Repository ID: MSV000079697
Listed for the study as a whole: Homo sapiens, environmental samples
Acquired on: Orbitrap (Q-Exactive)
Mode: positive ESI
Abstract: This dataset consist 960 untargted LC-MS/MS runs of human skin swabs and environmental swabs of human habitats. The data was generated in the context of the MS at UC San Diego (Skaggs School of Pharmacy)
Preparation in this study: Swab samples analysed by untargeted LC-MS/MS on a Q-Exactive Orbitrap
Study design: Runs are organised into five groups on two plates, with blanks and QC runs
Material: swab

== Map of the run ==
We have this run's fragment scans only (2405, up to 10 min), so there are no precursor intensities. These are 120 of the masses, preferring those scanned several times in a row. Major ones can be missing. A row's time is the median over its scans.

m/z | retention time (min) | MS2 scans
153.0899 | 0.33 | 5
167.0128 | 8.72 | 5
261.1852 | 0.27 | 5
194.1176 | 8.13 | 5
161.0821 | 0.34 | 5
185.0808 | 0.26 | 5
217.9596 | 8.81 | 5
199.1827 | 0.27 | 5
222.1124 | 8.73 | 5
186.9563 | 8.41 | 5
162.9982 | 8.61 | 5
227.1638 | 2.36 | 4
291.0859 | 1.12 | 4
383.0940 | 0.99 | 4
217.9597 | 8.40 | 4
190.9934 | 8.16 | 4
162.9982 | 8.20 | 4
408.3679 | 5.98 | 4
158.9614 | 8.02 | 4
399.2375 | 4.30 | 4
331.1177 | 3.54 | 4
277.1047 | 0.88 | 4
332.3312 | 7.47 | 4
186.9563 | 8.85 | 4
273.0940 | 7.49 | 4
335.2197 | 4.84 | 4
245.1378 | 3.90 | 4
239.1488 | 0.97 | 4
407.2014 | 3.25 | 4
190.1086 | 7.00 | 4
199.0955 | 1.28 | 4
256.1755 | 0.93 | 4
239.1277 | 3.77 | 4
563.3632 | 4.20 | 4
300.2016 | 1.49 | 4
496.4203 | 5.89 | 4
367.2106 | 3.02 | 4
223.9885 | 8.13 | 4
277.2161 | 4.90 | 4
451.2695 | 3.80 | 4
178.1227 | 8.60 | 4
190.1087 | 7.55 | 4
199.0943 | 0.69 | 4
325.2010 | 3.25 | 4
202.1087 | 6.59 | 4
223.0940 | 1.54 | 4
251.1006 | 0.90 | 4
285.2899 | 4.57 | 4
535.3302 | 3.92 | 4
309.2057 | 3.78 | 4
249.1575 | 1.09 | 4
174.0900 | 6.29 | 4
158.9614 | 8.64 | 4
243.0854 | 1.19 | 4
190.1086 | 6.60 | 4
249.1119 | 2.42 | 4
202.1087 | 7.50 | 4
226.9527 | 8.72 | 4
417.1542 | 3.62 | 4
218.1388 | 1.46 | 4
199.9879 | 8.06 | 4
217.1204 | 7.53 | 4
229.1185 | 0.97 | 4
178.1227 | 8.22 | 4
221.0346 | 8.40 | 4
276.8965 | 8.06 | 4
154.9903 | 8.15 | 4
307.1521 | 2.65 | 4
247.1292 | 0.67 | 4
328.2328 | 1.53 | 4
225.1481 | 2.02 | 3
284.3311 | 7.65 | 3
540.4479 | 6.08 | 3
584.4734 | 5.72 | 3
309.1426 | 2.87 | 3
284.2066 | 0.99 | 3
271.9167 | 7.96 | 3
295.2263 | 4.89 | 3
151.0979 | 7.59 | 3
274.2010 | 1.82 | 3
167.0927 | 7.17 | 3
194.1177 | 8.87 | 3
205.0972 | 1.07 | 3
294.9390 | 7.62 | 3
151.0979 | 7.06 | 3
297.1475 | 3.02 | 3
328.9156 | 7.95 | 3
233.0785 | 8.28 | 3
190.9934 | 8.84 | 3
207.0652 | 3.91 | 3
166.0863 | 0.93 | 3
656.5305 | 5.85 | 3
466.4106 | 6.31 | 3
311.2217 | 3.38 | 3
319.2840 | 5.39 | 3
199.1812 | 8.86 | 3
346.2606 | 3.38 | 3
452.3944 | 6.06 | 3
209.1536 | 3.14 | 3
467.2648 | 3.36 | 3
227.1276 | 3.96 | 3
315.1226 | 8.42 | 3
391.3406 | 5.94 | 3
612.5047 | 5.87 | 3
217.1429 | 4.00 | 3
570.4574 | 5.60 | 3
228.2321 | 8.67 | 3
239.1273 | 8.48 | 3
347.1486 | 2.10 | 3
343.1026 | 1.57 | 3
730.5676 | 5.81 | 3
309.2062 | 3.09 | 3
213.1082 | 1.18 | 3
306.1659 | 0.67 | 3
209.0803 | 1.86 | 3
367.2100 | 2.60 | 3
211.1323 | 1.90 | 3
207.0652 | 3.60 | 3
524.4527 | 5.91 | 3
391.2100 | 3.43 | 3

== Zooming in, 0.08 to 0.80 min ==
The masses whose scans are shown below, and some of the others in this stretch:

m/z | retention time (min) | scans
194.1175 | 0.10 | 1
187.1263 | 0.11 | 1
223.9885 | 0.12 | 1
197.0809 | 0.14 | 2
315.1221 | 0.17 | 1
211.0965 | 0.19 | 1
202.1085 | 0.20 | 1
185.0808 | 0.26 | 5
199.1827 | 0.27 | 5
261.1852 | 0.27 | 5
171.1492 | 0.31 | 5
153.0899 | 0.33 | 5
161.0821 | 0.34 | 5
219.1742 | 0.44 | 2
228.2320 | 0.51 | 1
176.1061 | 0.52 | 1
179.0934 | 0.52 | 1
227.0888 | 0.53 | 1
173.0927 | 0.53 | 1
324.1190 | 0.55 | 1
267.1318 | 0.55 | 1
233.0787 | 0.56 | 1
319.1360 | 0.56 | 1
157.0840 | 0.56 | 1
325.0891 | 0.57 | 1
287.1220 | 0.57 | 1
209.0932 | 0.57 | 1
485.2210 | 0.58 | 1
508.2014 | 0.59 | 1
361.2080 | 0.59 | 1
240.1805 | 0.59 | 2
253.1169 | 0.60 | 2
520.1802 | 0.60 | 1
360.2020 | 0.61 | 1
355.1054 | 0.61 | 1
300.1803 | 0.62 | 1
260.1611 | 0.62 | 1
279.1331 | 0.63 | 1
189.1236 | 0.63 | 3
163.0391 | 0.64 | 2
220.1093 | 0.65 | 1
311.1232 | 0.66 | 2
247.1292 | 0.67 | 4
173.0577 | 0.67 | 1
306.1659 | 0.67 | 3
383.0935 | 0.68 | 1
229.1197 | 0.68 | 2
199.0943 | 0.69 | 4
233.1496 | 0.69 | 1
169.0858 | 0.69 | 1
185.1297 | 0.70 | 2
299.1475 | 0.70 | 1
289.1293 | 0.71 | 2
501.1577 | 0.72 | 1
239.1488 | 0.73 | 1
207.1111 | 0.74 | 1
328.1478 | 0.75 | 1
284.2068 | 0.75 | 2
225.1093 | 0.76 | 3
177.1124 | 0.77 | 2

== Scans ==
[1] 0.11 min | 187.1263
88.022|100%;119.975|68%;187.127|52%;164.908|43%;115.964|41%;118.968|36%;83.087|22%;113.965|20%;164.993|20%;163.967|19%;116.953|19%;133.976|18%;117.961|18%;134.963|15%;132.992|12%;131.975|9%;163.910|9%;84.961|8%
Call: Tentative composition C9H19N2S+. Much of the strong signal is not assigned to this ion.

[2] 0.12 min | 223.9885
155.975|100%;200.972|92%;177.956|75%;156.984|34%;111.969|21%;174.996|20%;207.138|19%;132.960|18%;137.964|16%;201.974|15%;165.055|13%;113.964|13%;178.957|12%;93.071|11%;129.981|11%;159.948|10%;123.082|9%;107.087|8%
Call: Reads as inorganic or metal-containing ion. Estimated probability 0.80.

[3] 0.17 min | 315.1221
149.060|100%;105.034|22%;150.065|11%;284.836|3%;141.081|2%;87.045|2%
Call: Likely Diethylene glycol dibenzoate, O=C(OCCOCCOC(=O)c1ccccc1)c1ccccc1 or a close isomer (C18H18O5, [M+H]+). Estimated probability 0.89.
Assigned peaks:
105.034 = C7H5O+
149.060 = C9H9O2+ (loss of C9H10O3)
Chance of each structure for C18H18O5 [M+H]+:
42% Diethylene glycol dibenzoate, O=C(OCCOCCOC(=O)c1ccccc1)c1ccccc1
58% other

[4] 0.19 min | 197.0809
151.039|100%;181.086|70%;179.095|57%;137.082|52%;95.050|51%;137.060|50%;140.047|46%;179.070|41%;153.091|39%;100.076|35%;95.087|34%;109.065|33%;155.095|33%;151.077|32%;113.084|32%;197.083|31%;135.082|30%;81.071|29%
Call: Tentatively Cantharidin, CC12C(=O)OC(=O)C1(C)C1CCC2O1 (C10H12O4, [M+H]+).

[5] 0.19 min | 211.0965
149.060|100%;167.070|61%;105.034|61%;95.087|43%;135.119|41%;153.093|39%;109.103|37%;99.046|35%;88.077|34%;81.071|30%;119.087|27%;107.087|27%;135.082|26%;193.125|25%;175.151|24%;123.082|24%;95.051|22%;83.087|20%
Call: Ion formula C11H15O4+; adduct and structure open.

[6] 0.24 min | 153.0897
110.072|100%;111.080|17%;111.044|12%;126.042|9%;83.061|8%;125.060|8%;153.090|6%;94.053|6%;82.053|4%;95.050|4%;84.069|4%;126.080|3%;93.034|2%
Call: Ion C9H13O2+, likely [M+H]+ of C9H12O2; structure open.

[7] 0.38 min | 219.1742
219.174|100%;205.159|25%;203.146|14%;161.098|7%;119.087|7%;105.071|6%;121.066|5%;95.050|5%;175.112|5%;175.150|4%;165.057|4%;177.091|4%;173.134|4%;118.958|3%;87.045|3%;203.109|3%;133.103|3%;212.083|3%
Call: Ion formula C15H23O+; adduct and structure open.

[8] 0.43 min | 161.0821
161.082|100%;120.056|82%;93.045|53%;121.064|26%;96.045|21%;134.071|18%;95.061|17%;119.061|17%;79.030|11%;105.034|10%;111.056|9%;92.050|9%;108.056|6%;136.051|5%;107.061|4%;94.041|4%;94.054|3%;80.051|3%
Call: Ion formula C8H9N4+; adduct and structure open. Estimated probability 0.97.
Assigned peaks:
79.030 = C4H3N2+ (loss of C4H6N2)
92.050 = C6H6N+ (loss of C2H3N3)
93.045 = C5H5N2+ (loss of C3H4N2)
94.041 = C4H4N3+ (loss of C4H5N)
95.061 = C5H7N2+ (loss of C3H2N2)
107.061 = C6H7N2+ (loss of C2H2N2)
108.056 = C5H6N3+ (loss of C3H3N)
119.061 = C7H7N2+ (loss of CH2N2)
120.056 = C6H6N3+ (loss of C2H3N)
121.064 = C6H7N3+•
134.071 = C7H8N3+ (loss of HCN)
161.082 = C8H9N4+ precursor

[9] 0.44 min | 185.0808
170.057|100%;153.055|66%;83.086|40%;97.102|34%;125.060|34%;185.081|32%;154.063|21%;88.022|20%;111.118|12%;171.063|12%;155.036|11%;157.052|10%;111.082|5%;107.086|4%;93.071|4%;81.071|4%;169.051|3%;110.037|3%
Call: Ion C9H13O4+, likely [M+H]+ of C9H12O4; structure open. Estimated probability 0.98. Likely class: Phenols.
Assigned peaks:
83.086 = C6H11+ (loss of C3H2O4)
97.102 = C7H13+ (loss of C2O4)
107.086 = C8H11+ (loss of CH2O4)
125.060 = C7H9O2+ (loss of C2H4O2)
153.055 = C8H9O3+ (loss of CH4O)
154.063 = C8H10O3+•
170.057 = C8H10O4+•
185.081 = C9H13O4+ precursor

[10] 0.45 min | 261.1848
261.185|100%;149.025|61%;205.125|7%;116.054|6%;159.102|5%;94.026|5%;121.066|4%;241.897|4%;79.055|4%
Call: Tentative composition C17H25O2+. A better scan would help confirm this.

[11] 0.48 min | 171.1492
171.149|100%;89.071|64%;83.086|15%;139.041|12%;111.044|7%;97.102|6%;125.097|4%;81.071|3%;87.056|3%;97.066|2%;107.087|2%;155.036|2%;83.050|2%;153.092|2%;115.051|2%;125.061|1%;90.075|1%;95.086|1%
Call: Ion C9H19N2O+, likely [M+H]+ of C9H18N2O; structure open. Estimated probability 0.91.
Assigned peaks:
83.086 = C6H11+ (loss of C3H8N2O)
87.056 = C3H7N2O+ (loss of C6H12)
89.071 = C3H9N2O+ (loss of C6H10)
97.102 = C7H13+ (loss of C2H6N2O)
171.149 = C9H19N2O+ precursor
Chance of each structure for C9H18N2O [M+H]+:
25% 3-Cyclohexyl-1,1-dimethylurea, CN(C)C(=O)NC1CCCCC1
5% 1-Cyclohexyl-3-ethylurea, CCNC(=O)NC1CCCCC1
70% other

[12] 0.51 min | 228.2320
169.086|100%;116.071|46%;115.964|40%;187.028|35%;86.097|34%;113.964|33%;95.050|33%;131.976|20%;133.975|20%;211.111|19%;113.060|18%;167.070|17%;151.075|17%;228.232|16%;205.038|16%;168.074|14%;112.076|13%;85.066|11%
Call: Tentative composition C14H30NO+. A better scan would help confirm this. Much of the strong signal is not assigned to this ion.

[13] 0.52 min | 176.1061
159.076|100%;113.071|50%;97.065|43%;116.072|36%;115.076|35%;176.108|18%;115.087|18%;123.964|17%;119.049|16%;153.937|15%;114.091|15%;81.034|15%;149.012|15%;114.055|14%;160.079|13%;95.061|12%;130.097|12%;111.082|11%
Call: Tentative composition C11H14NO+. A better scan would help confirm this.

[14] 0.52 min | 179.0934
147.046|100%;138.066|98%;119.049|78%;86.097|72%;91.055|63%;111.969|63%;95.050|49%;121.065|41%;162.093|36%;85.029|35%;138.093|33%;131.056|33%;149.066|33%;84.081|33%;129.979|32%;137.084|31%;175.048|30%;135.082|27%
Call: Tentative composition C8H11N4O+. A better scan would help confirm this. Much of the strong signal is not assigned to this ion.

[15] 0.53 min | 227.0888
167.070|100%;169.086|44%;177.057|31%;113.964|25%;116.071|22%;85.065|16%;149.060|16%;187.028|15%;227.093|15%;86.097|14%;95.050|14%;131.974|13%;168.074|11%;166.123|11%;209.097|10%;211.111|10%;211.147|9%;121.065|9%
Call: By mass alone: 116.071 C5H10NO2+, 85.065 C5H9O+. No formula scored well. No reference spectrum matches.

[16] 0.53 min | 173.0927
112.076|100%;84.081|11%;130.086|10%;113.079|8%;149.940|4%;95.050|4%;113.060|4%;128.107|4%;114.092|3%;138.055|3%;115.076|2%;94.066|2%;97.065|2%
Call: Ion C7H13N2O3+, likely [M+H]+ of C7H12N2O3; structure open. Estimated probability 0.87.
Assigned peaks:
84.081 = C5H10N+ (loss of C2H3NO3)
112.076 = C6H10NO+ (loss of CH3NO2)
130.086 = C6H12NO2+ (loss of HNCO)

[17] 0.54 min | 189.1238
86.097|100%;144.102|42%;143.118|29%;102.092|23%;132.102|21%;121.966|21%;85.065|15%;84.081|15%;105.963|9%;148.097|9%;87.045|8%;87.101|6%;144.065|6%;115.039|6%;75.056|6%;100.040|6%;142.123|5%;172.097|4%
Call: Ion C8H17N2O3+, likely [M+H]+ of C8H16N2O3; structure open. Estimated probability 1.00. Likely class: Carboxylic acids and derivatives.
Assigned peaks:
75.056 = C2H7N2O+ (loss of C6H10O2)
84.081 = C5H10N+ (loss of C3H7NO3)
85.065 = C5H9O+ (loss of C3H8N2O2)
86.097 = C5H12N+ (loss of C3H5NO3)
87.045 = C4H7O2+ (loss of C4H10N2O)
100.040 = C4H6NO2+ (loss of C4H11NO)
102.092 = C5H12NO+ (loss of C3H5NO2)
115.039 = C5H7O3+ (loss of C3H10N2)
132.102 = C6H14NO2+ (loss of C2H3NO)
143.118 = C7H15N2O+ (loss of CH2O2)
144.065 = C6H10NO3+ (loss of C2H7N)
144.102 = C7H14NO2+ (loss of CH3NO)
148.097 = C6H14NO3+ (loss of C2H3N)
172.097 = C8H14NO3+ (loss of NH3)
Chance of each structure for C8H16N2O3 [M+H]+:
27% Gly-Leu, CC(C)CC(NC(=O)CN)C(=O)O
15% Gly-Ile, CCC(C)C(NC(=O)CN)C(=O)O
58% other

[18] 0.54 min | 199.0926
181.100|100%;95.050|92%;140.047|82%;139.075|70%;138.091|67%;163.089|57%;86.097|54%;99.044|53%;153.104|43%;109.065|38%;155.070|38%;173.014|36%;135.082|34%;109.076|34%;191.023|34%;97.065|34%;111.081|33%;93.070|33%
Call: No formula scored well. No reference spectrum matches.

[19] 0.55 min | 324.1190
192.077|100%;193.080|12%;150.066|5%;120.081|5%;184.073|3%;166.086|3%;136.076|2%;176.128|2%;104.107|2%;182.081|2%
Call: Losses from the precursor: C5H8O4 to 192.077. Candidate ion formulas, none certain: C14H18N3O6+ 0.81. Top candidate: [M+H]+ of C14H17N3O6. If C14H18N3O6+: fragments: 192.077 C9H10N3O2+, 150.066 C7H8N3O+, 120.081 C8H10N+. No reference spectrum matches.

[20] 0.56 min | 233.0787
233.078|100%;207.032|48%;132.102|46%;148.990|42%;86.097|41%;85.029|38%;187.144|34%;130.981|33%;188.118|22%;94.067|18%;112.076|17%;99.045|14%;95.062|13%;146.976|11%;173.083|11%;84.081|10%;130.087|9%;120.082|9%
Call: By mass alone: 130.087 C6H12NO2+, 112.076 C6H10NO+, 99.045 C5H7O2+, 86.097 C5H12N+, 85.029 C4H5O2+, 84.081 C5H10N+. No formula scored well. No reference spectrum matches.

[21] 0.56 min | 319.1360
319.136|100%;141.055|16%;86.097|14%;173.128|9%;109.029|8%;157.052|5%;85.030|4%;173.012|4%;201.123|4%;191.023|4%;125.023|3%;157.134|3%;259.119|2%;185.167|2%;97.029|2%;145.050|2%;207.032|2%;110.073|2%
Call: Likely magnesium adduct ion: MgC14H24O5Na+. Estimated probability 0.55.

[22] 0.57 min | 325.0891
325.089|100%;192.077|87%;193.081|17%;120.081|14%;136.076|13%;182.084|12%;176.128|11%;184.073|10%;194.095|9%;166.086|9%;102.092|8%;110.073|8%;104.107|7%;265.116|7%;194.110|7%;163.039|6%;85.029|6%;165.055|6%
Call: By mass alone: 120.081 C8H10N+, 104.107 C5H14NO+, 102.092 C5H12NO+, 85.029 C4H5O2+. No formula scored well. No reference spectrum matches.

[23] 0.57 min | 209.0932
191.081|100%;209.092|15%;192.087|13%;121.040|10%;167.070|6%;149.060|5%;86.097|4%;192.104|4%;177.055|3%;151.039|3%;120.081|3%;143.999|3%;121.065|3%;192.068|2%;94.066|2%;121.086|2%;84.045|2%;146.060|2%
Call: Likely calcium adduct ion: CaC7H18N2ONa+. Estimated probability 0.62.

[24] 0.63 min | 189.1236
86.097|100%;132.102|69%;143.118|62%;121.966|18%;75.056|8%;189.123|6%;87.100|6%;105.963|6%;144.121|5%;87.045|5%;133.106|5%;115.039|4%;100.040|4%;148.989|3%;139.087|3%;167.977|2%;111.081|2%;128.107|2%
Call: Ion C8H17N2O3+, likely [M+H]+ of C8H16N2O3; structure open. Estimated probability 0.97. Likely class: Carboxylic acids and derivatives.
Assigned peaks:
75.056 = C2H7N2O+ (loss of C6H10O2)
86.097 = C5H12N+ (loss of C3H5NO3)
87.045 = C4H7O2+ (loss of C4H10N2O)
115.039 = C5H7O3+ (loss of C3H10N2)
132.102 = C6H14NO2+ (loss of C2H3NO)
143.118 = C7H15N2O+ (loss of CH2O2)
189.123 = C8H17N2O3+ precursor
Chance of each structure for C8H16N2O3 [M+H]+:
21% Gly-Leu, CC(C)CC(NC(=O)CN)C(=O)O
16% Gly-Ile, CCC(C)C(NC(=O)CN)C(=O)O
63% other

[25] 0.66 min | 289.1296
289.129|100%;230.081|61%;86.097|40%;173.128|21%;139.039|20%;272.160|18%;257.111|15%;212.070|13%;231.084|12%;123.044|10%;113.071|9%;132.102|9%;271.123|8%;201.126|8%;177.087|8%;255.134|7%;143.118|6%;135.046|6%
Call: Ion formula C14H17N4O3+; adduct and structure open. Estimated probability 0.93.
Assigned peaks:
86.097 = C5H12N+
113.071 = C5H9N2O+ (loss of C9H8N2O2)
123.044 = C7H7O2+ (loss of C7H10N4O)
139.039 = C7H7O3+ (loss of C7H10N4)
201.126 = C12H15N3+•
212.070 = C13H10NO2+ (loss of CH7N3O)
230.081 = C13H12NO3+ (loss of CH5N3)
289.129 = C14H17N4O3+ precursor

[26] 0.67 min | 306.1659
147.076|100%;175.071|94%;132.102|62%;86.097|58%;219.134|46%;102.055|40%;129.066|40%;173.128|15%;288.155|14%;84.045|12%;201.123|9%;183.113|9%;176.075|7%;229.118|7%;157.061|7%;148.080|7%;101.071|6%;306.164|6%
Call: Ion C12H24N3O6+, likely [M+H]+ of C12H23N3O6; structure open. Estimated probability 0.98. Likely class: Polypeptides.
Assigned peaks:
84.045 = C4H6NO+
86.097 = C5H12N+
101.071 = C4H9N2O+
102.055 = C4H8NO2+
129.066 = C5H9N2O2+ (loss of C7H15NO4)
132.102 = C6H14NO2+ (loss of C6H10N2O4)
147.076 = C5H11N2O3+ (loss of C7H13NO3)
157.061 = C6H9N2O3+ (loss of C6H15NO3)
173.128 = C8H17N2O2+ (loss of C4H7NO4)
175.071 = C6H11N2O4+ (loss of C6H13NO2)
183.113 = C9H15N2O2+ (loss of C3H9NO4)
201.123 = C9H17N2O3+ (loss of C3H7NO3)
219.134 = C9H19N2O4+ (loss of C3H5NO2)
229.118 = C10H17N2O4+ (loss of C2H7NO2)
288.155 = C12H22N3O5+ (loss of H2O)
306.164 = C12H24N3O6+ precursor
Chance of each structure for C12H23N3O6 [M+H]+:
49% Ser-Ser-Leu, CC(C)CC(NC(=O)C(CO)NC(=O)C(N)CO)C(=O)O
10% Ser-Ser-Ile, CCC(C)C(NC(=O)C(CO)NC(=O)C(N)CO)C(=O)O
41% other

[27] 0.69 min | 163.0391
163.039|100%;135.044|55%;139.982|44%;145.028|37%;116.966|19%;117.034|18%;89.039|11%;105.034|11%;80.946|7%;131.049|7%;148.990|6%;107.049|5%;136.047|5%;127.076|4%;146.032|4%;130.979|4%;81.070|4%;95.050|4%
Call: Ion formula C9H7O3+; adduct and structure open. Possibly formed in the source. Estimated probability 0.99.
Assigned peaks:
89.039 = C7H5+ (loss of C2H2O3)
105.034 = C7H5O+ (loss of C2H2O2)
107.049 = C7H7O+ (loss of C2O2)
117.034 = C8H5O+ (loss of CH2O2)
135.044 = C8H7O2+ (loss of CO)
145.028 = C9H5O2+ (loss of H2O)
163.039 = C9H7O3+ precursor

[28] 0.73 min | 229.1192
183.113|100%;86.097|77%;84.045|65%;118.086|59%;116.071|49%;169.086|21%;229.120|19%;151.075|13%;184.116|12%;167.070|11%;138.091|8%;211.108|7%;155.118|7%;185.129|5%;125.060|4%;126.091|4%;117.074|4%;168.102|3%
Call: Level 3: C10H16N2O4 | [M+H]+ | Pyroglutamylvaline or isomer | CC(C)C(NC(=O)C1CCC(=O)N1)C(=O)O. (Organic acids and derivatives > Carboxylic acids and derivatives).
Assigned peaks:
84.045 = C4H6NO+ (loss of C6H11NO3)
86.097 = C5H12N+ (loss of C5H5NO4)
116.071 = C5H10NO2+ (loss of C5H7NO2)
118.086 = C5H12NO2+ (loss of C5H5NO2)
138.091 = C8H12NO+ (loss of C2H5NO3)
155.118 = C8H15N2O+ (loss of C2H2O3)
183.113 = C9H15N2O2+ (loss of CH2O2)
211.108 = C10H15N2O3+ (loss of H2O)
229.120 = C10H17N2O4+ precursor

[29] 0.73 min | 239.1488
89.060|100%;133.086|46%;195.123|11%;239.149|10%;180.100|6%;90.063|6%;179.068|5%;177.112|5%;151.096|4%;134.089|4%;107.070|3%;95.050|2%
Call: Ion formula C10H23O6+; adduct and structure open. Estimated probability 1.00. Likely class: Organooxygen compounds. Possibly formed in the source.
Assigned peaks:
89.060 = C4H9O2+ (loss of C6H14O4)
133.086 = C6H13O3+ (loss of C4H10O3)
151.096 = C6H15O4+ (loss of C4H8O2)
177.112 = C8H17O4+ (loss of C2H6O2)
195.123 = C8H19O5+ (loss of C2H4O)
239.149 = C10H23O6+ precursor

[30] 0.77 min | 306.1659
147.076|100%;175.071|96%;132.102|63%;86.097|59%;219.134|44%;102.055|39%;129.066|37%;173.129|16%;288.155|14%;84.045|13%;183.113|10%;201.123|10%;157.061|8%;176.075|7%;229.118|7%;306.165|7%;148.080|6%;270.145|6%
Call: Ion C12H24N3O6+, likely [M+H]+ of C12H23N3O6; structure open. Estimated probability 0.98. Likely class: Polypeptides.
Assigned peaks:
84.045 = C4H6NO+
86.097 = C5H12N+
102.055 = C4H8NO2+
129.066 = C5H9N2O2+ (loss of C7H15NO4)
132.102 = C6H14NO2+ (loss of C6H10N2O4)
147.076 = C5H11N2O3+ (loss of C7H13NO3)
157.061 = C6H9N2O3+ (loss of C6H15NO3)
173.129 = C8H17N2O2+ (loss of C4H7NO4)
175.071 = C6H11N2O4+ (loss of C6H13NO2)
183.113 = C9H15N2O2+ (loss of C3H9NO4)
201.123 = C9H17N2O3+ (loss of C3H7NO3)
219.134 = C9H19N2O4+ (loss of C3H5NO2)
229.118 = C10H17N2O4+ (loss of C2H7NO2)
270.145 = C12H20N3O4+ (loss of 2 H2O)
288.155 = C12H22N3O5+ (loss of H2O)
306.165 = C12H24N3O6+ precursor
Chance of each structure for C12H23N3O6 [M+H]+:
49% Ser-Ser-Leu, CC(C)CC(NC(=O)C(CO)NC(=O)C(N)CO)C(=O)O
10% Ser-Ser-Ile, CCC(C)C(NC(=O)C(CO)NC(=O)C(N)CO)C(=O)O
41% other

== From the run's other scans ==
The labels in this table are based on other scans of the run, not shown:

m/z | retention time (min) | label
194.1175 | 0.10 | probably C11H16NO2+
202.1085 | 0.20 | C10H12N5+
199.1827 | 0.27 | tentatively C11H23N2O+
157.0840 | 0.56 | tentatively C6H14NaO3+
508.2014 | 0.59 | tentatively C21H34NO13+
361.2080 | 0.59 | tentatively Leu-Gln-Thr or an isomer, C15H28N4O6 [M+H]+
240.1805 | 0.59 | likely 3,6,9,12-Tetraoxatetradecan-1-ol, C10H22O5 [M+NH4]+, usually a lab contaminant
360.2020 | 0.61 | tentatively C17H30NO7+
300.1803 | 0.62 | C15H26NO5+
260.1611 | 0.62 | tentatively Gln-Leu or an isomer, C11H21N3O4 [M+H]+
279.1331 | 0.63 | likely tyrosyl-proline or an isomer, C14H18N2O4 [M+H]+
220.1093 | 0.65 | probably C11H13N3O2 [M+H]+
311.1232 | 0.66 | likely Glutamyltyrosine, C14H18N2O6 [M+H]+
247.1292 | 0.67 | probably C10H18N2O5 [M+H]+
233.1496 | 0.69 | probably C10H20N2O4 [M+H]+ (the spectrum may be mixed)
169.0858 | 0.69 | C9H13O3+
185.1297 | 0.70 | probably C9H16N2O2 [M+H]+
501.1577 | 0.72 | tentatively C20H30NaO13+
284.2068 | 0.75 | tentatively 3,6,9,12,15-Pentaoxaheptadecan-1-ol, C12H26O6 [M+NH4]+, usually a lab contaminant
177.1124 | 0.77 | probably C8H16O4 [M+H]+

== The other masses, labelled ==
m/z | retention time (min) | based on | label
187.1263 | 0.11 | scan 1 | tentatively C9H19N2S+ (the spectrum may be mixed)
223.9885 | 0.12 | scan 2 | probably an inorganic or metal-containing ion
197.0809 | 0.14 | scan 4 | tentatively Cantharidin, C10H12O4 [M+H]+
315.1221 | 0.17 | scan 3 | likely Diethylene glycol dibenzoate or an isomer, C18H18O5 [M+H]+, usually a lab contaminant
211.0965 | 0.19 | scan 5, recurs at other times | probably C11H15O4+ (perhaps background, or a peak's tail)
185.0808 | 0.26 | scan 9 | probably C9H12O4 [M+H]+
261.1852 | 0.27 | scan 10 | tentatively C17H25O2+
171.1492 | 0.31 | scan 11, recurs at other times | probably C9H18N2O [M+H]+ (perhaps background, or a peak's tail)
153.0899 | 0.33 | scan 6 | probably C9H12O2 [M+H]+
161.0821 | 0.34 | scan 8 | C8H9N4+
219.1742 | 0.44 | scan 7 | probably C15H23O+
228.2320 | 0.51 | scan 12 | tentatively C14H30NO+ (the spectrum may be mixed)
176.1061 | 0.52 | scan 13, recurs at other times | tentatively C11H14NO+ (perhaps background, or a peak's tail)
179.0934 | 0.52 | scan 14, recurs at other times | tentatively C8H11N4O+ (the spectrum may be mixed) (perhaps background, or a peak's tail)
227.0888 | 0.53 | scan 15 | unknown
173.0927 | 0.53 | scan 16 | probably C7H12N2O3 [M+H]+
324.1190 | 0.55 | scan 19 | unknown
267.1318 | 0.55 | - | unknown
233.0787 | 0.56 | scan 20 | unknown
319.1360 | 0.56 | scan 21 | probably a magnesium adduct ion
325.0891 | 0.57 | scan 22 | unknown
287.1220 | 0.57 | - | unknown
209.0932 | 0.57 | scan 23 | probably a calcium adduct ion
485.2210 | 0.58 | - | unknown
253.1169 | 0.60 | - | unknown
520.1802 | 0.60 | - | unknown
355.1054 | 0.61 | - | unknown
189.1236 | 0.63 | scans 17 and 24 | probably C8H16N2O3 [M+H]+
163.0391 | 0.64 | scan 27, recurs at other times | C9H7O3+ (perhaps background, or a peak's tail)
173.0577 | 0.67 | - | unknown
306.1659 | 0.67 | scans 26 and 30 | probably C12H23N3O6 [M+H]+
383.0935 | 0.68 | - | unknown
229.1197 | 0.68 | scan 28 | tentatively Pyroglutamylvaline or an isomer, C10H16N2O4 [M+H]+
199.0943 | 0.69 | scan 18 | unknown
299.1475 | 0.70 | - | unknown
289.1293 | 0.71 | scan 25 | C14H17N4O3+
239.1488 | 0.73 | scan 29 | C10H23O6+
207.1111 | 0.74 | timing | probably [M+Na]+ of the molecule that gives 185.1297 (C9H16N2O2)
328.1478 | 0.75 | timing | probably [M+Na]+ of the molecule that gives 306.1659 (C12H23N3O6)
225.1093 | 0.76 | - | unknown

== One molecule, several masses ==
- At 0.67 min, 2 masses probably come from one molecule, C12H23N3O6: 306.1659 [M+H]+ and 328.1478 [M+Na]+.
- At 0.70 min, 2 masses probably come from one molecule, C9H16N2O2: 185.1297 [M+H]+ and 207.1111 [M+Na]+.